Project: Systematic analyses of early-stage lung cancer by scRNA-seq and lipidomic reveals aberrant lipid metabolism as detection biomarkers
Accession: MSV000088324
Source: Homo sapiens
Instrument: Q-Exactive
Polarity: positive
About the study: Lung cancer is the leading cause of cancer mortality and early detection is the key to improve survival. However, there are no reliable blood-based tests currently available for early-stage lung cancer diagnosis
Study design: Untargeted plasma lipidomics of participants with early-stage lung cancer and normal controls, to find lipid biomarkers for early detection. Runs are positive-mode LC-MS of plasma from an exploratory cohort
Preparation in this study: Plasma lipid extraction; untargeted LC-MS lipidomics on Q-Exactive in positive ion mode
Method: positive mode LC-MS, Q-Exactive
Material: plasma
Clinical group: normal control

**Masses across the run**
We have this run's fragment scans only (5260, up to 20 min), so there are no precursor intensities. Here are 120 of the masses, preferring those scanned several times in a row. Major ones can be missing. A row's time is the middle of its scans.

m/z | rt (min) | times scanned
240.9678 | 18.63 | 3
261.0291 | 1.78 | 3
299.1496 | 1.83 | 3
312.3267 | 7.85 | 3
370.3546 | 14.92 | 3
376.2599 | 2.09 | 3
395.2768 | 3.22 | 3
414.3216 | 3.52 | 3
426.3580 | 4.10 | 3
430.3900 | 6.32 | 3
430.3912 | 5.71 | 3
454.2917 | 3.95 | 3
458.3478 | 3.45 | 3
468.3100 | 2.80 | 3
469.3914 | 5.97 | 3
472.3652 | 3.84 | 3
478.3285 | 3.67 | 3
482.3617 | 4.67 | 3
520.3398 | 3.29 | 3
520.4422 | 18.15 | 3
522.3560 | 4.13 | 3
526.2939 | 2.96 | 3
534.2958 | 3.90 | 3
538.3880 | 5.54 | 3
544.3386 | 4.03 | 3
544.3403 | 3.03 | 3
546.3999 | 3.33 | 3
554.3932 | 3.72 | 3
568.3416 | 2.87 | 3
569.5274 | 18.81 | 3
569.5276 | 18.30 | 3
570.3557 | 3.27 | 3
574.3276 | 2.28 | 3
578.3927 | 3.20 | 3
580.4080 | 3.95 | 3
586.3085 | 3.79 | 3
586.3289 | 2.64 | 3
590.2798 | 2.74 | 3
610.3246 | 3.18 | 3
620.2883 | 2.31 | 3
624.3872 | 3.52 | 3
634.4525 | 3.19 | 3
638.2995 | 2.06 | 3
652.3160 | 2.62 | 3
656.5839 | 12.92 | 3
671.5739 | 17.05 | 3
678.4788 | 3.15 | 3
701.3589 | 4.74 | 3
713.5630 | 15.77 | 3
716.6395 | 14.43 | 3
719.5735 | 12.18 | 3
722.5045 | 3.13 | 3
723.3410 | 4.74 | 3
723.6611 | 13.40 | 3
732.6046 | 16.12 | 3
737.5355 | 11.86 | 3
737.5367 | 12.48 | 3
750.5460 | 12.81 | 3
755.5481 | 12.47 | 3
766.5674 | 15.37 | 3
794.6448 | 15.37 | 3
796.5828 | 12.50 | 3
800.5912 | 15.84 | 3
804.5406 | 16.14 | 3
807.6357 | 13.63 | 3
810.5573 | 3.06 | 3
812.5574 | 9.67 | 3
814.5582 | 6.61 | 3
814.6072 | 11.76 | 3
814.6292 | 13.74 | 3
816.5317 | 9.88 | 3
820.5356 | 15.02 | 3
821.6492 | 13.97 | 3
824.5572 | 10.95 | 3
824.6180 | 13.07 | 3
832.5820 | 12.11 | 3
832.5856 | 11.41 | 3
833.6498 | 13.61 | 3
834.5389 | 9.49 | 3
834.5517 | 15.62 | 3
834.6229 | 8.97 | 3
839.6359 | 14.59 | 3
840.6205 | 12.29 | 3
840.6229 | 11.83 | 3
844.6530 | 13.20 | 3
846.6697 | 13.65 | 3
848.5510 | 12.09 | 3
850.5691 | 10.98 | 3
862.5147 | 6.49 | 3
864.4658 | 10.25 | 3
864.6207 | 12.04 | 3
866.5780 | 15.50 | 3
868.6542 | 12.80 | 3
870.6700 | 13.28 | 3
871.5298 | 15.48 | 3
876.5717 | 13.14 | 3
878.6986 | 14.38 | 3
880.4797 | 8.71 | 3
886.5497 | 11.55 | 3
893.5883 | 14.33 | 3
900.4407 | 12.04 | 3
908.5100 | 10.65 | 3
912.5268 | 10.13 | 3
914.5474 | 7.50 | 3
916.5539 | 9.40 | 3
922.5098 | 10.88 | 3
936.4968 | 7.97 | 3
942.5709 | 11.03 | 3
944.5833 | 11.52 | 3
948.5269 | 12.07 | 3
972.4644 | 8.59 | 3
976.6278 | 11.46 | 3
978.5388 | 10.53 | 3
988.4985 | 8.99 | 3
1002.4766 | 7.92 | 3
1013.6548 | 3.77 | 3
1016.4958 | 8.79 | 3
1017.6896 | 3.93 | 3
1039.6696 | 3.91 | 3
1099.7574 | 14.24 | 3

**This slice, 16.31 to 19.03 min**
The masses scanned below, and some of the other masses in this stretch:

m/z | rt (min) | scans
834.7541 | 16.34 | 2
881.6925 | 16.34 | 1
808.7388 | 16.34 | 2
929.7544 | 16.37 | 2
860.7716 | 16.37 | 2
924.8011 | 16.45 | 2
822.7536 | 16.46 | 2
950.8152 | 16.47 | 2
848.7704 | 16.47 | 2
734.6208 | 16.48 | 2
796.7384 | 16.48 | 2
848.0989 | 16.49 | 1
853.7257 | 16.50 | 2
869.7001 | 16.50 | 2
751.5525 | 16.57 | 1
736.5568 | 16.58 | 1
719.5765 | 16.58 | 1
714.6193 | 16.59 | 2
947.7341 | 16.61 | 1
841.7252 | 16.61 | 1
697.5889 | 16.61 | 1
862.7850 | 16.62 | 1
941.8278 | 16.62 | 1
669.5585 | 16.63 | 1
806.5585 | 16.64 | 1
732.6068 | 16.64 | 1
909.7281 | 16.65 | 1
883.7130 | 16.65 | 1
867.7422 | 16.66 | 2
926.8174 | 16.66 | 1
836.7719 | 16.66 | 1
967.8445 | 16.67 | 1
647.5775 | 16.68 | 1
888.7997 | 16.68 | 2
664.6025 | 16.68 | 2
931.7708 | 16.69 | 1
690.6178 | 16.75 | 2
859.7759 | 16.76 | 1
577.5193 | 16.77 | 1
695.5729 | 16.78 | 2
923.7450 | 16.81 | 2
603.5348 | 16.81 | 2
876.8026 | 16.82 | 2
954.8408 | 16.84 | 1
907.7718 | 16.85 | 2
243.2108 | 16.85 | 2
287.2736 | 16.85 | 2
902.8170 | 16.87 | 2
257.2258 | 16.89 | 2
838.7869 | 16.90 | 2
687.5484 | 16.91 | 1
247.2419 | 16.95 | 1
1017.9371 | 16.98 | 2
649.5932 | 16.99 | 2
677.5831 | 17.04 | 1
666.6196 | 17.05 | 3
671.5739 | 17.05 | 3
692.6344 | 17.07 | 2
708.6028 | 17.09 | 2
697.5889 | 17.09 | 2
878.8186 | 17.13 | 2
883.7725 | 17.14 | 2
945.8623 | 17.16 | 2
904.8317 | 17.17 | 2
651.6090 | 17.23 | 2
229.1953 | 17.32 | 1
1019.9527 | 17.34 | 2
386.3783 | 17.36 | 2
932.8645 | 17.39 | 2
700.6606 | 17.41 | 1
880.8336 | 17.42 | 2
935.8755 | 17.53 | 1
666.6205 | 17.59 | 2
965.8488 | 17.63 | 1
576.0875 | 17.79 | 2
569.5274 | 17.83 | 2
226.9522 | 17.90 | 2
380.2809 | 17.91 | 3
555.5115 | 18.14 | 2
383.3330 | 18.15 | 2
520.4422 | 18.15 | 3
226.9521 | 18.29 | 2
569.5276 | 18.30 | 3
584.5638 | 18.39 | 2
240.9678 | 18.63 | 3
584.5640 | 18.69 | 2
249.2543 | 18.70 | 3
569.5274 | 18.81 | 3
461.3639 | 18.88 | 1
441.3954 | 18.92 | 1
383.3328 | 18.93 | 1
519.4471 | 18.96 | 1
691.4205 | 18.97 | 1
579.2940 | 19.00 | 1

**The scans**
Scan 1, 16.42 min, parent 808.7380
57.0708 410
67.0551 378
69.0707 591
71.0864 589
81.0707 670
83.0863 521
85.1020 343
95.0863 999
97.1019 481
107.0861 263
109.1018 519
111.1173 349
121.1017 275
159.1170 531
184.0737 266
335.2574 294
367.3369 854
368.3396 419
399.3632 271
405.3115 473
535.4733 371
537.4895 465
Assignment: Composition C50H98NO6+; not identified further.
Peak assignments:
- 57.0708 C4H9+
- 67.0551 C5H7+
- 69.0707 C5H9+
- 71.0864 C5H11+
- 81.0707 C6H9+
- 83.0863 C6H11+
- 85.1020 C6H13+
- 95.0863 C7H11+
- 97.1019 C7H13+
- 107.0861 C8H11+
- 109.1018 C8H13+
- 111.1173 C8H15+
- 121.1017 C9H13+
- 159.1170 C12H15+
- 367.3369 C27H43+
- 399.3632 C28H47O+
- 535.4733 C34H63O4+
- 537.4895 C34H65O4+

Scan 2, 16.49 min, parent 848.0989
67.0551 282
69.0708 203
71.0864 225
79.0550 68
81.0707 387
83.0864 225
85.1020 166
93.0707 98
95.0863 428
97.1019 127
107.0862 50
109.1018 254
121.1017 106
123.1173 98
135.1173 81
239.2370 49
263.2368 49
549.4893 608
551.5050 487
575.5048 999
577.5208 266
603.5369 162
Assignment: Low-mass fragments fit 135.1173 C10H15+, 123.1173 C9H15+, 121.1017 C9H13+, 109.1018 C8H13+, 107.0862 C8H11+, 97.1019 C7H13+, 95.0863 C7H11+, 93.0707 C7H9+, 85.1020 C6H13+, 83.0864 C6H11+, 81.0707 C6H9+, 79.0550 C6H7+, 71.0864 C5H11+, 69.0708 C5H9+, 67.0551 C5H7+.

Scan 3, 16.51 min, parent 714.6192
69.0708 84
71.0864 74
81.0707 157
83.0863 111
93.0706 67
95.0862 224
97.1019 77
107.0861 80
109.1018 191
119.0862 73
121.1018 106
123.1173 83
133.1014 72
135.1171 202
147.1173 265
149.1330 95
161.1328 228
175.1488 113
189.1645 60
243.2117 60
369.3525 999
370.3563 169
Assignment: [M+NH4]+ of CE 22:6, C49H76O2 (rule-based lipid annotation).
Peak assignments:
- 69.0708 C5H9+
- 71.0864 C5H11+
- 81.0707 C6H9+
- 83.0863 C6H11+
- 93.0706 C7H9+
- 95.0862 C7H11+
- 97.1019 C7H13+
- 107.0861 C8H11+
- 109.1018 C8H13+
- 119.0862 C9H11+
- 121.1018 C9H13+
- 123.1173 C9H15+
- 133.1014 C10H13+
- 135.1171 C10H15+
- 147.1173 C11H15+
- 149.1330 C11H17+
- 161.1328 C12H17+
- 175.1488 C13H19+
- 189.1645 C14H21+
- 243.2117 C18H27+
- 369.3525 C27H45+

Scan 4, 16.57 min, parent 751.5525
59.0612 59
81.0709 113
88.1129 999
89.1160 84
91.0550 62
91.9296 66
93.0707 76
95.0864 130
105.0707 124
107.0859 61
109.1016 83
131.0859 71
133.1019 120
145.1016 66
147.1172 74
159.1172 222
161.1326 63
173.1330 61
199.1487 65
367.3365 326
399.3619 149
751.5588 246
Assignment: Low-mass fragments fit 173.1330 C13H17+, 159.1172 C12H15+, 147.1172 C11H15+, 145.1016 C11H13+, 133.1019 C10H13+, 131.0859 C10H11+, 109.1016 C8H13+, 107.0859 C8H11+, 105.0707 C8H9+, 95.0864 C7H11+, 93.0707 C7H9+, 91.0550 C7H7+, 88.1129 C5H14N+, 81.0709 C6H9+, 59.0612 C2H7N2+.

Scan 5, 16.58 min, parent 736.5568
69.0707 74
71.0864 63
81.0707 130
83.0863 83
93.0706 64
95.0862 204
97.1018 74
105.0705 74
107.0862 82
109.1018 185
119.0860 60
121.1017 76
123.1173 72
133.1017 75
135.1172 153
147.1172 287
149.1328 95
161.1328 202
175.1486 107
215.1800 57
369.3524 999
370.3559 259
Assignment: Low-mass fragments fit 161.1328 C12H17+, 149.1328 C11H17+, 147.1172 C11H15+, 135.1172 C10H15+, 133.1017 C10H13+, 123.1173 C9H15+, 121.1017 C9H13+, 119.0860 C9H11+, 109.1018 C8H13+, 107.0862 C8H11+, 105.0705 C8H9+, 97.1018 C7H13+, 95.0862 C7H11+, 93.0706 C7H9+, 83.0863 C6H11+, 81.0707 C6H9+, 71.0864 C5H11+, 69.0707 C5H9+.

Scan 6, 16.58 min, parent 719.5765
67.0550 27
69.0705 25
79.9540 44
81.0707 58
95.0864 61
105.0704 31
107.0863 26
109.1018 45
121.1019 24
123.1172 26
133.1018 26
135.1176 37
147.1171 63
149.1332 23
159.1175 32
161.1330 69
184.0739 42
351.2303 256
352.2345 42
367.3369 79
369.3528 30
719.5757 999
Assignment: Comes out with scan 3, and together they fit one molecule, C49H76O2, as [M+NH4]+ there and [M+Na]+ here. Likely the lipid CE 22:6 (C49H76O2, [M+Na]+).
Peak assignments:
- 67.0550 C5H7+
- 69.0705 C5H9+
- 81.0707 C6H9+
- 95.0864 C7H11+
- 105.0704 C8H9+
- 107.0863 C8H11+
- 109.1018 C8H13+
- 121.1019 C9H13+
- 123.1172 C9H15+
- 133.1018 C10H13+
- 135.1176 C10H15+
- 147.1171 C11H15+
- 149.1332 C11H17+
- 159.1175 C12H15+
- 161.1330 C12H17+
- 351.2303 C22H32NaO2+
- 719.5757 C49H76NaO2+ precursor

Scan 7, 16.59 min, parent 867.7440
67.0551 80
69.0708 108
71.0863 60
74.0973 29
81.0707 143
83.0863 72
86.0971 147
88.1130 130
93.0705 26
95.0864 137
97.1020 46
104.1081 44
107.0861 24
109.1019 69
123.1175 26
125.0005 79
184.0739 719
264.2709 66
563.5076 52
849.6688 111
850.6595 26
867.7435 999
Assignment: Low-mass fragments fit 109.1019 C8H13+, 104.1081 C5H14NO+, 97.1020 C7H13+, 95.0864 C7H11+, 88.1130 C5H14N+, 86.0971 C5H12N+, 83.0863 C6H11+, 81.0707 C6H9+, 71.0863 C5H11+, 69.0708 C5H9+, 67.0551 C5H7+.

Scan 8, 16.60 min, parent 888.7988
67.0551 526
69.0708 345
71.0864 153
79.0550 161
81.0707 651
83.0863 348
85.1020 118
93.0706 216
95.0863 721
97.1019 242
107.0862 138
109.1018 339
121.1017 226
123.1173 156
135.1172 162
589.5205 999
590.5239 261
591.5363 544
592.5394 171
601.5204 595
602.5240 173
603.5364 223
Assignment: triacylglycerol; TG 53:3; C56H102O6; [M+NH4]+.
Peak assignments:
- 67.0551 C5H7+
- 69.0708 C5H9+
- 71.0864 C5H11+
- 79.0550 C6H7+
- 81.0707 C6H9+
- 83.0863 C6H11+
- 85.1020 C6H13+
- 93.0706 C7H9+
- 95.0863 C7H11+
- 97.1019 C7H13+
- 107.0862 C8H11+
- 109.1018 C8H13+
- 121.1017 C9H13+
- 123.1173 C9H15+
- 135.1172 C10H15+
- 589.5205 C38H69O4+
- 591.5363 C38H71O4+
- 601.5204 C39H69O4+
- 603.5364 C39H71O4+

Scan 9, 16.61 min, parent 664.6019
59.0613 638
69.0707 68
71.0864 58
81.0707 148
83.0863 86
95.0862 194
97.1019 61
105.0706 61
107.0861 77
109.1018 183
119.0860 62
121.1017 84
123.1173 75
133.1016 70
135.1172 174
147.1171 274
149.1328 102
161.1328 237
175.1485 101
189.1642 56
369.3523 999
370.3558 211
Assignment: Fragments are those of a cholesteryl ester. Mass fits CE 18:3, C45H74O2, as [M+NH4]+.
Peak assignments:
- 69.0707 C5H9+
- 71.0864 C5H11+
- 81.0707 C6H9+
- 83.0863 C6H11+
- 95.0862 C7H11+
- 97.1019 C7H13+
- 105.0706 C8H9+
- 107.0861 C8H11+
- 109.1018 C8H13+
- 119.0860 C9H11+
- 121.1017 C9H13+
- 123.1173 C9H15+
- 133.1016 C10H13+
- 135.1172 C10H15+
- 147.1171 C11H15+
- 149.1328 C11H17+
- 161.1328 C12H17+
- 175.1485 C13H19+
- 189.1642 C14H21+
- 369.3523 C27H45+

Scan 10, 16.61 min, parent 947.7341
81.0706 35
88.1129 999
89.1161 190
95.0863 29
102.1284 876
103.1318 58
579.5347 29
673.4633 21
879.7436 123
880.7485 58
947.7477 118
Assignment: Low-mass fragments fit 102.1284 C6H16N+, 88.1129 C5H14N+.

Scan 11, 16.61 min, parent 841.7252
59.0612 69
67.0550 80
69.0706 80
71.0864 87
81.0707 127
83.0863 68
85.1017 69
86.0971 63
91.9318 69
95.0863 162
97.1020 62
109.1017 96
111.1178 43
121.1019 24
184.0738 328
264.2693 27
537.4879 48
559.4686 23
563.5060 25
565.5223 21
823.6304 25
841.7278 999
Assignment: Low-mass fragments fit 121.1019 C9H13+, 111.1178 C8H15+, 109.1017 C8H13+, 97.1020 C7H13+, 95.0863 C7H11+, 86.0971 C5H12N+, 85.1017 C6H13+, 83.0863 C6H11+, 81.0707 C6H9+, 71.0864 C5H11+, 69.0706 C5H9+, 67.0550 C5H7+, 59.0612 C2H7N2+.

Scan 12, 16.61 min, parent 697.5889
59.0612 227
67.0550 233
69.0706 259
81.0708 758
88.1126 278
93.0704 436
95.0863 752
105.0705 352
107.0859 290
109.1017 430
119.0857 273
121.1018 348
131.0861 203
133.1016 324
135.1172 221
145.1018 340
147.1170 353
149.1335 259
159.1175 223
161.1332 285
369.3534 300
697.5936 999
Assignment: Appears at about the same time as scan 3, and together they fit one molecule, C49H76O2, as [M+NH4]+ there and [M+H]+ here. Without that clue: Low-mass fragments fit 161.1332 C12H17+, 159.1175 C12H15+, 149.1335 C11H17+, 147.1170 C11H15+, 145.1018 C11H13+, 135.1172 C10H15+, 133.1016 C10H13+, 131.0861 C10H11+, 121.1018 C9H13+, 119.0857 C9H11+, 109.1017 C8H13+, 107.0859 C8H11+, 105.0705 C8H9+, 95.0863 C7H11+, 93.0704 C7H9+, 88.1126 C5H14N+, 81.0708 C6H9+, 69.0706 C5H9+, 67.0550 C5H7+, 59.0612 C2H7N2+. Ranked ion formulas (unconfirmed): C44H77N2O4+ 0.10.

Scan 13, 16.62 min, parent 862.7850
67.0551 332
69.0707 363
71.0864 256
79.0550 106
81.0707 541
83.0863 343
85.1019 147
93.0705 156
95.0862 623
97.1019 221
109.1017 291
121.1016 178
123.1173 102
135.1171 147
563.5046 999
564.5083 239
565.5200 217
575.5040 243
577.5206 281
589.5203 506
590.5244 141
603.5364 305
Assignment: Level 3: TG 51:2 | C54H100O6 | [M+NH4]+.
Peak assignments:
- 67.0551 C5H7+
- 69.0707 C5H9+
- 71.0864 C5H11+
- 79.0550 C6H7+
- 81.0707 C6H9+
- 83.0863 C6H11+
- 85.1019 C6H13+
- 93.0705 C7H9+
- 95.0862 C7H11+
- 97.1019 C7H13+
- 109.1017 C8H13+
- 121.1016 C9H13+
- 123.1173 C9H15+
- 135.1171 C10H15+
- 563.5046 C36H67O4+
- 565.5200 C36H69O4+
- 575.5040 C37H67O4+
- 577.5206 C37H69O4+
- 589.5203 C38H69O4+
- 603.5364 C39H71O4+

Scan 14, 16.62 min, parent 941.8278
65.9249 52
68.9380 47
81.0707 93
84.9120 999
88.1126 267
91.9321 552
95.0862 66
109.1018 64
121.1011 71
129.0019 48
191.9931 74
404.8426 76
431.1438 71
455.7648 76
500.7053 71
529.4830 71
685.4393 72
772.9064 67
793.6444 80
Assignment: Best ion formula, uncertain: C59H109N2O6+. Another ion of the same compound would help confirm this. Some main peaks are unassigned, so the spectrum may be mixed.

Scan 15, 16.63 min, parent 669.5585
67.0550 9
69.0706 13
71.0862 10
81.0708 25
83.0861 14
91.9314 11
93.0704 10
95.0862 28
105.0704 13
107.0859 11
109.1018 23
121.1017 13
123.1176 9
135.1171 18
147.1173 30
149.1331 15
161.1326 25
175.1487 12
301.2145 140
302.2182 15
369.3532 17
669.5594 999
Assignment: Appears at about the same time as scan 9, and the two masses fit one molecule, C45H74O2, as [M+NH4]+ there and [M+Na]+ here. A weak lead: CE 18:3, C45H74O2, [M+Na]+.
Peak assignments:
- 67.0550 C5H7+
- 69.0706 C5H9+
- 71.0862 C5H11+
- 81.0708 C6H9+
- 83.0861 C6H11+
- 93.0704 C7H9+
- 95.0862 C7H11+
- 105.0704 C8H9+
- 107.0859 C8H11+
- 109.1018 C8H13+
- 121.1017 C9H13+
- 123.1176 C9H15+
- 135.1171 C10H15+
- 147.1173 C11H15+
- 149.1331 C11H17+
- 161.1326 C12H17+
- 175.1487 C13H19+
- 301.2145 C18H30NaO2+
- 669.5594 C45H74NaO2+ precursor

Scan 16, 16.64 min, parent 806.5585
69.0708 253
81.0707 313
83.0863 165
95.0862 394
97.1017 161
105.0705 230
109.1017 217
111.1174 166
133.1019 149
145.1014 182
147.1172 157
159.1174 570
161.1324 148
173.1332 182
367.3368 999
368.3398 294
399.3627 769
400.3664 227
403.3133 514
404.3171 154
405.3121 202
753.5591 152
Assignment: Low-mass fragments fit 173.1332 C13H17+, 159.1174 C12H15+, 147.1172 C11H15+, 145.1014 C11H13+, 133.1019 C10H13+, 111.1174 C8H15+, 109.1017 C8H13+, 105.0705 C8H9+, 97.1017 C7H13+, 95.0862 C7H11+, 83.0863 C6H11+, 81.0707 C6H9+, 69.0708 C5H9+.

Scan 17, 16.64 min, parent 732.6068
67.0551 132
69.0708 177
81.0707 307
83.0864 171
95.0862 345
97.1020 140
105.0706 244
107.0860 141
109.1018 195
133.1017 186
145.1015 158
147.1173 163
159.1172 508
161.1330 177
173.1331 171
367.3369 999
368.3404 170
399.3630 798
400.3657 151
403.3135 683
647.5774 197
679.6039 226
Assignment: Low-mass fragments fit 173.1331 C13H17+, 161.1330 C12H17+, 159.1172 C12H15+, 147.1173 C11H15+, 145.1015 C11H13+, 133.1017 C10H13+, 109.1018 C8H13+, 107.0860 C8H11+, 105.0706 C8H9+, 97.1020 C7H13+, 95.0862 C7H11+, 83.0864 C6H11+, 81.0707 C6H9+, 69.0708 C5H9+, 67.0551 C5H7+.

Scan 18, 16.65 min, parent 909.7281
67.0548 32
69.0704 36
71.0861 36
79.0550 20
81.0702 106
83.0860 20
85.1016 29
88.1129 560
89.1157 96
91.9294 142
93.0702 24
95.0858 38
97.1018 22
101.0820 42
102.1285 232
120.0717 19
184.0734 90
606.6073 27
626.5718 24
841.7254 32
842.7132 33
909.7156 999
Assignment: Elutes with scan 8, and together they fit one molecule, C56H102O6, as [M+NH4]+ there and [M+K]+ here. So this ion is probably C56H102KO6+.

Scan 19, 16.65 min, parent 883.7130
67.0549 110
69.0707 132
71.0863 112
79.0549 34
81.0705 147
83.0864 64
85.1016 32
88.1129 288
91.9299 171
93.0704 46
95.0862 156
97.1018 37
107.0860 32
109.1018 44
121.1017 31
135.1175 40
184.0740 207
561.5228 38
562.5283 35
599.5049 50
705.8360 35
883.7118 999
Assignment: Comes out with scan 13, and together they fit one molecule, C54H100O6, as [M+NH4]+ there and [M+K]+ here. From this scan alone: Low-mass fragments fit 135.1175 C10H15+, 121.1017 C9H13+, 109.1018 C8H13+, 107.0860 C8H11+, 97.1018 C7H13+, 95.0862 C7H11+, 93.0704 C7H9+, 88.1129 C5H14N+, 85.1016 C6H13+, 83.0864 C6H11+, 81.0705 C6H9+, 79.0549 C6H7+, 71.0863 C5H11+, 69.0707 C5H9+, 67.0549 C5H7+.

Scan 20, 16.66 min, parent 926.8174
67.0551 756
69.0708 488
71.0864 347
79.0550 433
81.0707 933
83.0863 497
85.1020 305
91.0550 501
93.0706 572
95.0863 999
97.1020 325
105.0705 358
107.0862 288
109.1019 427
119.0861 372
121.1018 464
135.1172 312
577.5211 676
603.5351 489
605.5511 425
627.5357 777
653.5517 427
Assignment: Lipid: TG 56:5 (C59H104O6, [M+NH4]+). Only the total of carbons and double bonds is known.
Peak assignments:
- 67.0551 C5H7+
- 69.0708 C5H9+
- 71.0864 C5H11+
- 79.0550 C6H7+
- 81.0707 C6H9+
- 83.0863 C6H11+
- 85.1020 C6H13+
- 91.0550 C7H7+
- 93.0706 C7H9+
- 95.0863 C7H11+
- 97.1020 C7H13+
- 105.0705 C8H9+
- 107.0862 C8H11+
- 109.1019 C8H13+
- 119.0861 C9H11+
- 121.1018 C9H13+
- 135.1172 C10H15+
- 577.5211 C37H69O4+
- 603.5351 C39H71O4+
- 605.5511 C39H73O4+
- 627.5357 C41H71O4+
- 653.5517 C43H73O4+

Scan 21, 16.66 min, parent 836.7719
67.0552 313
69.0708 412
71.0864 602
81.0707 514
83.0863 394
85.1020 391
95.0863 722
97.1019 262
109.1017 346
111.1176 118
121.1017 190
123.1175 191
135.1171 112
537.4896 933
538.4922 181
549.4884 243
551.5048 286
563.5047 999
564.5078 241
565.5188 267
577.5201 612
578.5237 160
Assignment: Lipid: TG 49:1 (C52H98O6, [M+NH4]+).
Peak assignments:
- 67.0552 C5H7+
- 69.0708 C5H9+
- 71.0864 C5H11+
- 81.0707 C6H9+
- 83.0863 C6H11+
- 85.1020 C6H13+
- 95.0863 C7H11+
- 97.1019 C7H13+
- 109.1017 C8H13+
- 111.1176 C8H15+
- 121.1017 C9H13+
- 123.1175 C9H15+
- 135.1171 C10H15+
- 537.4896 C34H65O4+
- 549.4884 C35H65O4+
- 551.5048 C35H67O4+
- 563.5047 C36H67O4+
- 565.5188 C36H69O4+
- 577.5201 C37H69O4+

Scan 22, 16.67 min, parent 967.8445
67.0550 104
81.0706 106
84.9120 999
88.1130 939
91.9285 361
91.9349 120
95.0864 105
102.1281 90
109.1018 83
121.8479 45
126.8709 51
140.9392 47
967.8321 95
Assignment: Composition C61H111N2O6+; not identified further. Another ion of the same compound would help confirm this. Some main peaks are unassigned, so the spectrum may be mixed.

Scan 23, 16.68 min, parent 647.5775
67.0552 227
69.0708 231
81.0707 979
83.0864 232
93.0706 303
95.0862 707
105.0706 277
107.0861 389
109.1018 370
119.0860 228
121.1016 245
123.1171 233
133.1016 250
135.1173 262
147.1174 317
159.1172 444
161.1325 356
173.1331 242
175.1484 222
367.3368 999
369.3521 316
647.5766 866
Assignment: Elutes with scan 9, and together they fit one molecule, C45H74O2, as [M+NH4]+ there and [M+H]+ here. A weak lead: CE 18:3, C45H74O2, [M+H]+.
Peak assignments:
- 67.0552 C5H7+
- 69.0708 C5H9+
- 81.0707 C6H9+
- 83.0864 C6H11+
- 93.0706 C7H9+
- 95.0862 C7H11+
- 105.0706 C8H9+
- 107.0861 C8H11+
- 109.1018 C8H13+
- 119.0860 C9H11+
- 121.1016 C9H13+
- 123.1171 C9H15+
- 133.1016 C10H13+
- 135.1173 C10H15+
- 147.1174 C11H15+
- 159.1172 C12H15+
- 161.1325 C12H17+
- 173.1331 C13H17+
- 175.1484 C13H19+
- 367.3368 C27H43+
- 369.3521 C27H45+
- 647.5766 C45H75O2+ precursor

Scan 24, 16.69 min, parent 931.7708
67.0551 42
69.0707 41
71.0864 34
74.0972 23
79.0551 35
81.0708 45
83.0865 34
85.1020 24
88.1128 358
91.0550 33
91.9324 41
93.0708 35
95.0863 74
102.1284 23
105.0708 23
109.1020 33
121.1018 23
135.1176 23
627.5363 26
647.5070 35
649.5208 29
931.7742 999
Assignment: Elutes with scan 20, and the two masses fit one molecule, C59H104O6, as [M+NH4]+ there and [M+Na]+ here. That would make the ion C59H104NaO6+.

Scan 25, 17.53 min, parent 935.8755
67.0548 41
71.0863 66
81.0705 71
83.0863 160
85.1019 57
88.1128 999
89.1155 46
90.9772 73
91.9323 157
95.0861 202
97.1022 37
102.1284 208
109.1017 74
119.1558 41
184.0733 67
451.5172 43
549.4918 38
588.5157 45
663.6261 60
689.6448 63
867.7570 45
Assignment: Composition C58H115N2O6+; not identified further. Another ion of the same compound would help confirm this.
Peak assignments:
- 67.0548 C5H7+
- 71.0863 C5H11+
- 81.0705 C6H9+
- 83.0863 C6H11+
- 85.1019 C6H13+
- 88.1128 C5H14N+
- 95.0861 C7H11+
- 102.1284 C6H16N+
- 109.1017 C8H13+

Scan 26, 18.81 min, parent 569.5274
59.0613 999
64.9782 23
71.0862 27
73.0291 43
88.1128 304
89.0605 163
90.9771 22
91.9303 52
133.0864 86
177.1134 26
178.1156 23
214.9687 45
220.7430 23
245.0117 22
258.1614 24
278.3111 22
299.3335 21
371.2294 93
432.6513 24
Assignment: Low-mass fragments fit 89.0605 C4H9O2+, 88.1128 C5H14N+, 59.0613 C2H7N2+. Commonly read as 89.0605 (polyethylene glycol unit), though other structures fit. Ranked ion formulas (unconfirmed): C34H69N2O4+ 0.49.

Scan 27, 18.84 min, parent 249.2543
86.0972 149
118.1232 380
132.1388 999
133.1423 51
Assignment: Low-mass fragments fit 132.1388 C7H18NO+, 118.1232 C6H16NO+.

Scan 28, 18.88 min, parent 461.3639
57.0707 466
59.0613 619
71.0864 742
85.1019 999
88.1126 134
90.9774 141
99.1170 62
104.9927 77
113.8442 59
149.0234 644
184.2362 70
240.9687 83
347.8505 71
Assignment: [M+H]+ of C29H48O4; a weak lead is CC(C)CCCCCCCCOC(=O)c1ccccc1C(=O)OCCCCCCCC(C)C or something close to it.
Structure candidates for C29H48O4 [M+H]+, most likely first:
- CC(C)CCCCCCCCOC(=O)c1ccccc1C(=O)OCCCCCCCC(C)C, p=8%
- 1-O-decyl 2-O-undecyl benzene-1,2-dicarboxylate, CCCCCCCCCCCOC(=O)c1ccccc1C(=O)OCCCCCCCCCC, p=8%
- CC(C)CCCCCCCCCCOC(=O)c1ccccc1C(=O)OCCCCCC(C)C, p=5%
- 1-O-decyl 2-O-(9-methyldecyl) benzene-1,2-dicarboxylate, CCCCCCCCCCOC(=O)c1ccccc1C(=O)OCCCCCCCCC(C)C, p=4%
- 2-O-(8-methylnonyl) 1-O-undecyl benzene-1,2-dicarboxylate, CCCCCCCCCCCOC(=O)c1ccccc1C(=O)OCCCCCCCC(C)C, p=3%
- something else, p=72%
Peak assignments:
- 57.0707 C4H9+
- 71.0864 C5H11+
- 85.1019 C6H13+
- 99.1170 C7H15+
- 149.0234 C8H5O3+

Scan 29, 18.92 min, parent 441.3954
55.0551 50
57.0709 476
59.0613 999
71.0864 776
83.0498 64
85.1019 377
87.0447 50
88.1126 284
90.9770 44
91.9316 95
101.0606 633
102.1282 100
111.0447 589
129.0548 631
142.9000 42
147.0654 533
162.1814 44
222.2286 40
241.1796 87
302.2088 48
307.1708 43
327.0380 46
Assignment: Ion C27H53O4+, likely [M+H]+ of C27H52O4; structure open.
Structure candidates for C27H52O4 [M+H]+, most likely first:
- CCCCCCCCCCCCCOC(=O)CCCCC(=O)OCCCCCCCC (in silico), p=14%
- something else, p=86%
Peak assignments:
- 55.0551 C4H7+
- 57.0709 C4H9+
- 71.0864 C5H11+
- 83.0498 C5H7O+
- 85.1019 C6H13+
- 87.0447 C4H7O2+
- 101.0606 C5H9O2+
- 111.0447 C6H7O2+
- 129.0548 C6H9O3+
- 147.0654 C6H11O4+

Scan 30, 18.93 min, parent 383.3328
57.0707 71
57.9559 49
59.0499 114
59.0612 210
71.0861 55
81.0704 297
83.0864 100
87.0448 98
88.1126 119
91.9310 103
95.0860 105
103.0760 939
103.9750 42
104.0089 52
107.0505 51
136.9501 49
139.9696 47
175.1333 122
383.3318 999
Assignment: Low-mass fragments fit 107.0505 C7H7O+, 95.0860 C7H11+, 88.1126 C5H14N+, 87.0448 C4H7O2+, 83.0864 C6H11+, 81.0704 C6H9+, 71.0861 C5H11+, 59.0612 C2H7N2+, 59.0499 C3H7O+, 57.0707 C4H9+.

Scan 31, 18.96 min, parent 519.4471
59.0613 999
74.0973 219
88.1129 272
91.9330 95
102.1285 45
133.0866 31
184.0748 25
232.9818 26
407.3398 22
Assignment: Low-mass fragments fit 88.1129 C5H14N+, 74.0973 C4H12N+, 59.0613 C2H7N2+.

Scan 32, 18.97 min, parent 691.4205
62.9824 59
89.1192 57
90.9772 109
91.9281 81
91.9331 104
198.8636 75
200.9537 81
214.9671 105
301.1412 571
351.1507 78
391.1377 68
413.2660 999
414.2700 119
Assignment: Ion C40H60NaO8+, likely [M+Na]+ of C40H60O8; structure open. This scan alone may not settle the call.
Structure candidates for C40H60O8 [M+Na]+, most likely first:
- CCC(C)C(=O)c1c(O)c(CC=C(C)C)c(O)c(C(CCCCC(C)C)c2c(O)c(CC=C(C)C)c(O)c(C(O)C(C)CC)c2O)c1O (in silico), p=13%
- something else, p=87%
Peak assignments:
- 301.1412 C16H22NaO4+
- 391.1377 C18H24NaO8+
- 413.2660 C24H38NaO4+

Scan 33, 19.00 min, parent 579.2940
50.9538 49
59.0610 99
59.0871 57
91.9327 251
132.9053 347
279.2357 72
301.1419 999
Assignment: Best ion formula, uncertain: C32H44NaO8+.
Peak assignments:
- 301.1419 C16H22NaO4+

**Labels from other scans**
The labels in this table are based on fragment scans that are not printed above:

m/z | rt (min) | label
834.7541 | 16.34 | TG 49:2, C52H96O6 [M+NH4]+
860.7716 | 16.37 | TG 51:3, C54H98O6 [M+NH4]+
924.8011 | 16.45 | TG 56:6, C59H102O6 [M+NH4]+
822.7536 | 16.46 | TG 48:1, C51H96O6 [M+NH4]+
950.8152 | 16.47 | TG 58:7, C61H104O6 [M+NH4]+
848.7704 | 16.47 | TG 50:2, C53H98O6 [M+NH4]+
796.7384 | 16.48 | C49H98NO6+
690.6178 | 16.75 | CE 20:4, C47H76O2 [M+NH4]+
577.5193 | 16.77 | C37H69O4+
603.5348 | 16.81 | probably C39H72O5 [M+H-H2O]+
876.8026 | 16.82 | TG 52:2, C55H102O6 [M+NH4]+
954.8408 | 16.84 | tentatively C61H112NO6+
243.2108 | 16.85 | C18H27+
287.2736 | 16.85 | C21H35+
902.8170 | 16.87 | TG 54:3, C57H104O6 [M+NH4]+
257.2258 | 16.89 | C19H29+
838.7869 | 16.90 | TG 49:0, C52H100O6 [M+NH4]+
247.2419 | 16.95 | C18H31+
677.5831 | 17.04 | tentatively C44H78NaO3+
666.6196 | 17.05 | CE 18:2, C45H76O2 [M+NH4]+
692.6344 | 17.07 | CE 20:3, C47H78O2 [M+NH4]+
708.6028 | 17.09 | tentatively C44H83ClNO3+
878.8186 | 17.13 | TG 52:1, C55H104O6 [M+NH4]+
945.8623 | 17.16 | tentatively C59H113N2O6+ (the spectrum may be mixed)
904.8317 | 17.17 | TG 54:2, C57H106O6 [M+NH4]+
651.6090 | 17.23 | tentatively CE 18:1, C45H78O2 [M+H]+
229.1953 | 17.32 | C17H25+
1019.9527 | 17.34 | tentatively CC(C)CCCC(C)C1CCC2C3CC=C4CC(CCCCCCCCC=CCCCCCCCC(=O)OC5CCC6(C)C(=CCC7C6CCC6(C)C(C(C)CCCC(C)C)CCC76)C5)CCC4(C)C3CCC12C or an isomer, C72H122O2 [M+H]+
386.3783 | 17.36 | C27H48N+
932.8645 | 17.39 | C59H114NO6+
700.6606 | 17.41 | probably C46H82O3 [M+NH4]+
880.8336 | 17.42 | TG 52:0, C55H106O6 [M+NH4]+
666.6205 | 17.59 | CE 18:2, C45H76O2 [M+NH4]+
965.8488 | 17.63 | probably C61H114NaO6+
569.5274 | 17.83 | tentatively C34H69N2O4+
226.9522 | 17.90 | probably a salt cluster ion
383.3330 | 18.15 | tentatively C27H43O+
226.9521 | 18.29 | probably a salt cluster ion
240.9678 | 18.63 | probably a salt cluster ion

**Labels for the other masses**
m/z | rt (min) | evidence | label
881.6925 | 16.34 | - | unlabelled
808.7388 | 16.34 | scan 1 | C50H98NO6+
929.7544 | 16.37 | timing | probably [M+Na]+ of the molecule that gives 924.8011 (TG 56:6)
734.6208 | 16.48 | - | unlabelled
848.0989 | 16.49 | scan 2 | unlabelled
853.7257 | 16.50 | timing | probably [M+Na]+ of the molecule that gives 848.7704 (TG 50:2)
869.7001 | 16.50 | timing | probably [M+K]+ of the molecule that gives 848.7704 (TG 50:2)
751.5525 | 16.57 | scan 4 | unlabelled
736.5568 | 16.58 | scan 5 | unlabelled
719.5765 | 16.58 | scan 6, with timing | probably [M+Na]+ of the molecule that gives 714.6193 (CE 22:6)
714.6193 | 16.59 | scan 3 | CE 22:6, C49H76O2 [M+NH4]+
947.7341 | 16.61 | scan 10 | unlabelled
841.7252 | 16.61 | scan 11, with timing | probably [M+Na]+ of the molecule that gives 836.7719 (TG 49:1)
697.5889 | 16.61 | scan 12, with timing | probably [M+H]+ of the molecule that gives 714.6193 (CE 22:6)
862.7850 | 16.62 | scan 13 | TG 51:2, C54H100O6 [M+NH4]+
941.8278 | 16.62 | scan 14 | tentatively C59H109N2O6+ (the spectrum may be mixed)
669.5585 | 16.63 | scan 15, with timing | probably [M+Na]+ of the molecule that gives 664.6025 (CE 18:3)
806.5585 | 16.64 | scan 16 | unlabelled
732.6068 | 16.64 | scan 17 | unlabelled
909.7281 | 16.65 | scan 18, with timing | probably [M+K]+ of the molecule that gives 888.7997 (TG 53:3)
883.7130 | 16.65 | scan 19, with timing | probably [M+K]+ of the molecule that gives 862.7850 (TG 51:2)
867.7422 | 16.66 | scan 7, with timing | probably [M+Na]+ of the molecule that gives 862.7850 (TG 51:2)
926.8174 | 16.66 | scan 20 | TG 56:5, C59H104O6 [M+NH4]+
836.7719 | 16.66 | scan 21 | TG 49:1, C52H98O6 [M+NH4]+
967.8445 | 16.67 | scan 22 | probably C61H111N2O6+ (the spectrum may be mixed)
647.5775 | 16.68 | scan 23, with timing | probably [M+H]+ of the molecule that gives 664.6025 (CE 18:3)
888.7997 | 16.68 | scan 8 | TG 53:3, C56H102O6 [M+NH4]+
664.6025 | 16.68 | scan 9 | CE 18:3, C45H74O2 [M+NH4]+
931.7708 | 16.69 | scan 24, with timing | probably [M+Na]+ of the molecule that gives 926.8174 (TG 56:5)
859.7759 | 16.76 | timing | probably [M+H]+ of the molecule that gives 876.8026 (TG 52:2)
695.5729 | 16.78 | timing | probably [M+Na]+ of the molecule that gives 690.6178 (CE 20:4)
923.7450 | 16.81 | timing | probably [M+K]+ of the molecule that gives 902.8170 (TG 54:3)
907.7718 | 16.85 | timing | probably [M+Na]+ of the molecule that gives 902.8170 (TG 54:3)
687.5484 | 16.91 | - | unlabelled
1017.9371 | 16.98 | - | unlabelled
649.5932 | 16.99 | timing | probably [M+H]+ of the molecule that gives 666.6196 (CE 18:2)
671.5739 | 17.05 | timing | probably [M+Na]+ of the molecule that gives 666.6196 (CE 18:2)
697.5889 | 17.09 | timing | probably [M+Na]+ of the molecule that gives 692.6344 (CE 20:3)
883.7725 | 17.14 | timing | probably [M+Na]+ of the molecule that gives 878.8186 (TG 52:1)
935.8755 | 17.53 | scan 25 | probably C58H115N2O6+
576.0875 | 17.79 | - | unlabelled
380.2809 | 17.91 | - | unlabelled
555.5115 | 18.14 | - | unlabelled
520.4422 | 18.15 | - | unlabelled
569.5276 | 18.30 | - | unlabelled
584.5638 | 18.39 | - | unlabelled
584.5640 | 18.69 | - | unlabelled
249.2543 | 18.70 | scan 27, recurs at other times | unlabelled (perhaps background, or a peak's tail)
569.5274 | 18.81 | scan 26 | unlabelled
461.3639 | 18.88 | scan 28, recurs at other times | tentatively CC(C)CCCCCCCCOC(=O)c1ccccc1C(=O)OCCCCCCCC(C)C or an isomer, C29H48O4 [M+H]+, usually a lab contaminant (perhaps background, or a peak's tail)
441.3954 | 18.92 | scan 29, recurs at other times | probably C27H52O4 [M+H]+ (perhaps background, or a peak's tail)
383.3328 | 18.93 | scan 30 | unlabelled
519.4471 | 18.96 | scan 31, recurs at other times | unlabelled (perhaps background, or a peak's tail)
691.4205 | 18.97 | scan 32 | probably C40H60O8 [M+Na]+
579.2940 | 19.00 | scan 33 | tentatively C32H44NaO8+

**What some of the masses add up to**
- At 16.45 min, 2 masses probably come from one molecule, TG 56:6 (C59H102O6): 924.8011 [M+NH4]+ and 929.7544 [M+Na]+.
- At 16.47 min, 3 masses probably come from one molecule, TG 50:2 (C53H98O6): 848.7704 [M+NH4]+, 853.7257 [M+Na]+ and 869.7001 [M+K]+.
- At 16.59 min, 3 masses probably come from one molecule, CE 22:6 (C49H76O2): 714.6193 [M+NH4]+, 697.5889 [M+H]+ and 719.5765 [M+Na]+.
- At 16.62 min, 3 masses probably come from one molecule, TG 51:2 (C54H100O6): 862.7850 [M+NH4]+, 867.7422 [M+Na]+ and 883.7130 [M+K]+.
- At 16.66 min, 2 masses probably come from one molecule, TG 56:5 (C59H104O6): 926.8174 [M+NH4]+ and 931.7708 [M+Na]+.
- At 16.66 min, 2 masses probably come from one molecule, TG 49:1 (C52H98O6): 836.7719 [M+NH4]+ and 841.7252 [M+Na]+.
- At 16.68 min, 2 masses probably come from one molecule, TG 53:3 (C56H102O6): 888.7997 [M+NH4]+ and 909.7281 [M+K]+.
- At 16.68 min, 3 masses probably come from one molecule, CE 18:3 (C45H74O2): 664.6025 [M+NH4]+, 647.5775 [M+H]+ and 669.5585 [M+Na]+.
- At 16.75 min, 2 masses probably come from one molecule, CE 20:4 (C47H76O2): 690.6178 [M+NH4]+ and 695.5729 [M+Na]+.
- At 16.82 min, 2 masses probably come from one molecule, TG 52:2 (C55H102O6): 876.8026 [M+NH4]+ and 859.7759 [M+H]+.
- At 16.87 min, 3 masses probably come from one molecule, TG 54:3 (C57H104O6): 902.8170 [M+NH4]+, 907.7718 [M+Na]+ and 923.7450 [M+K]+.
- At 17.05 min, 3 masses probably come from one molecule, CE 18:2 (C45H76O2): 666.6196 [M+NH4]+, 649.5932 [M+H]+ and 671.5739 [M+Na]+.
- At 17.07 min, 2 masses probably come from one molecule, CE 20:3 (C47H78O2): 692.6344 [M+NH4]+ and 697.5889 [M+Na]+.
- At 17.13 min, 2 masses probably come from one molecule, TG 52:1 (C55H104O6): 878.8186 [M+NH4]+ and 883.7725 [M+Na]+.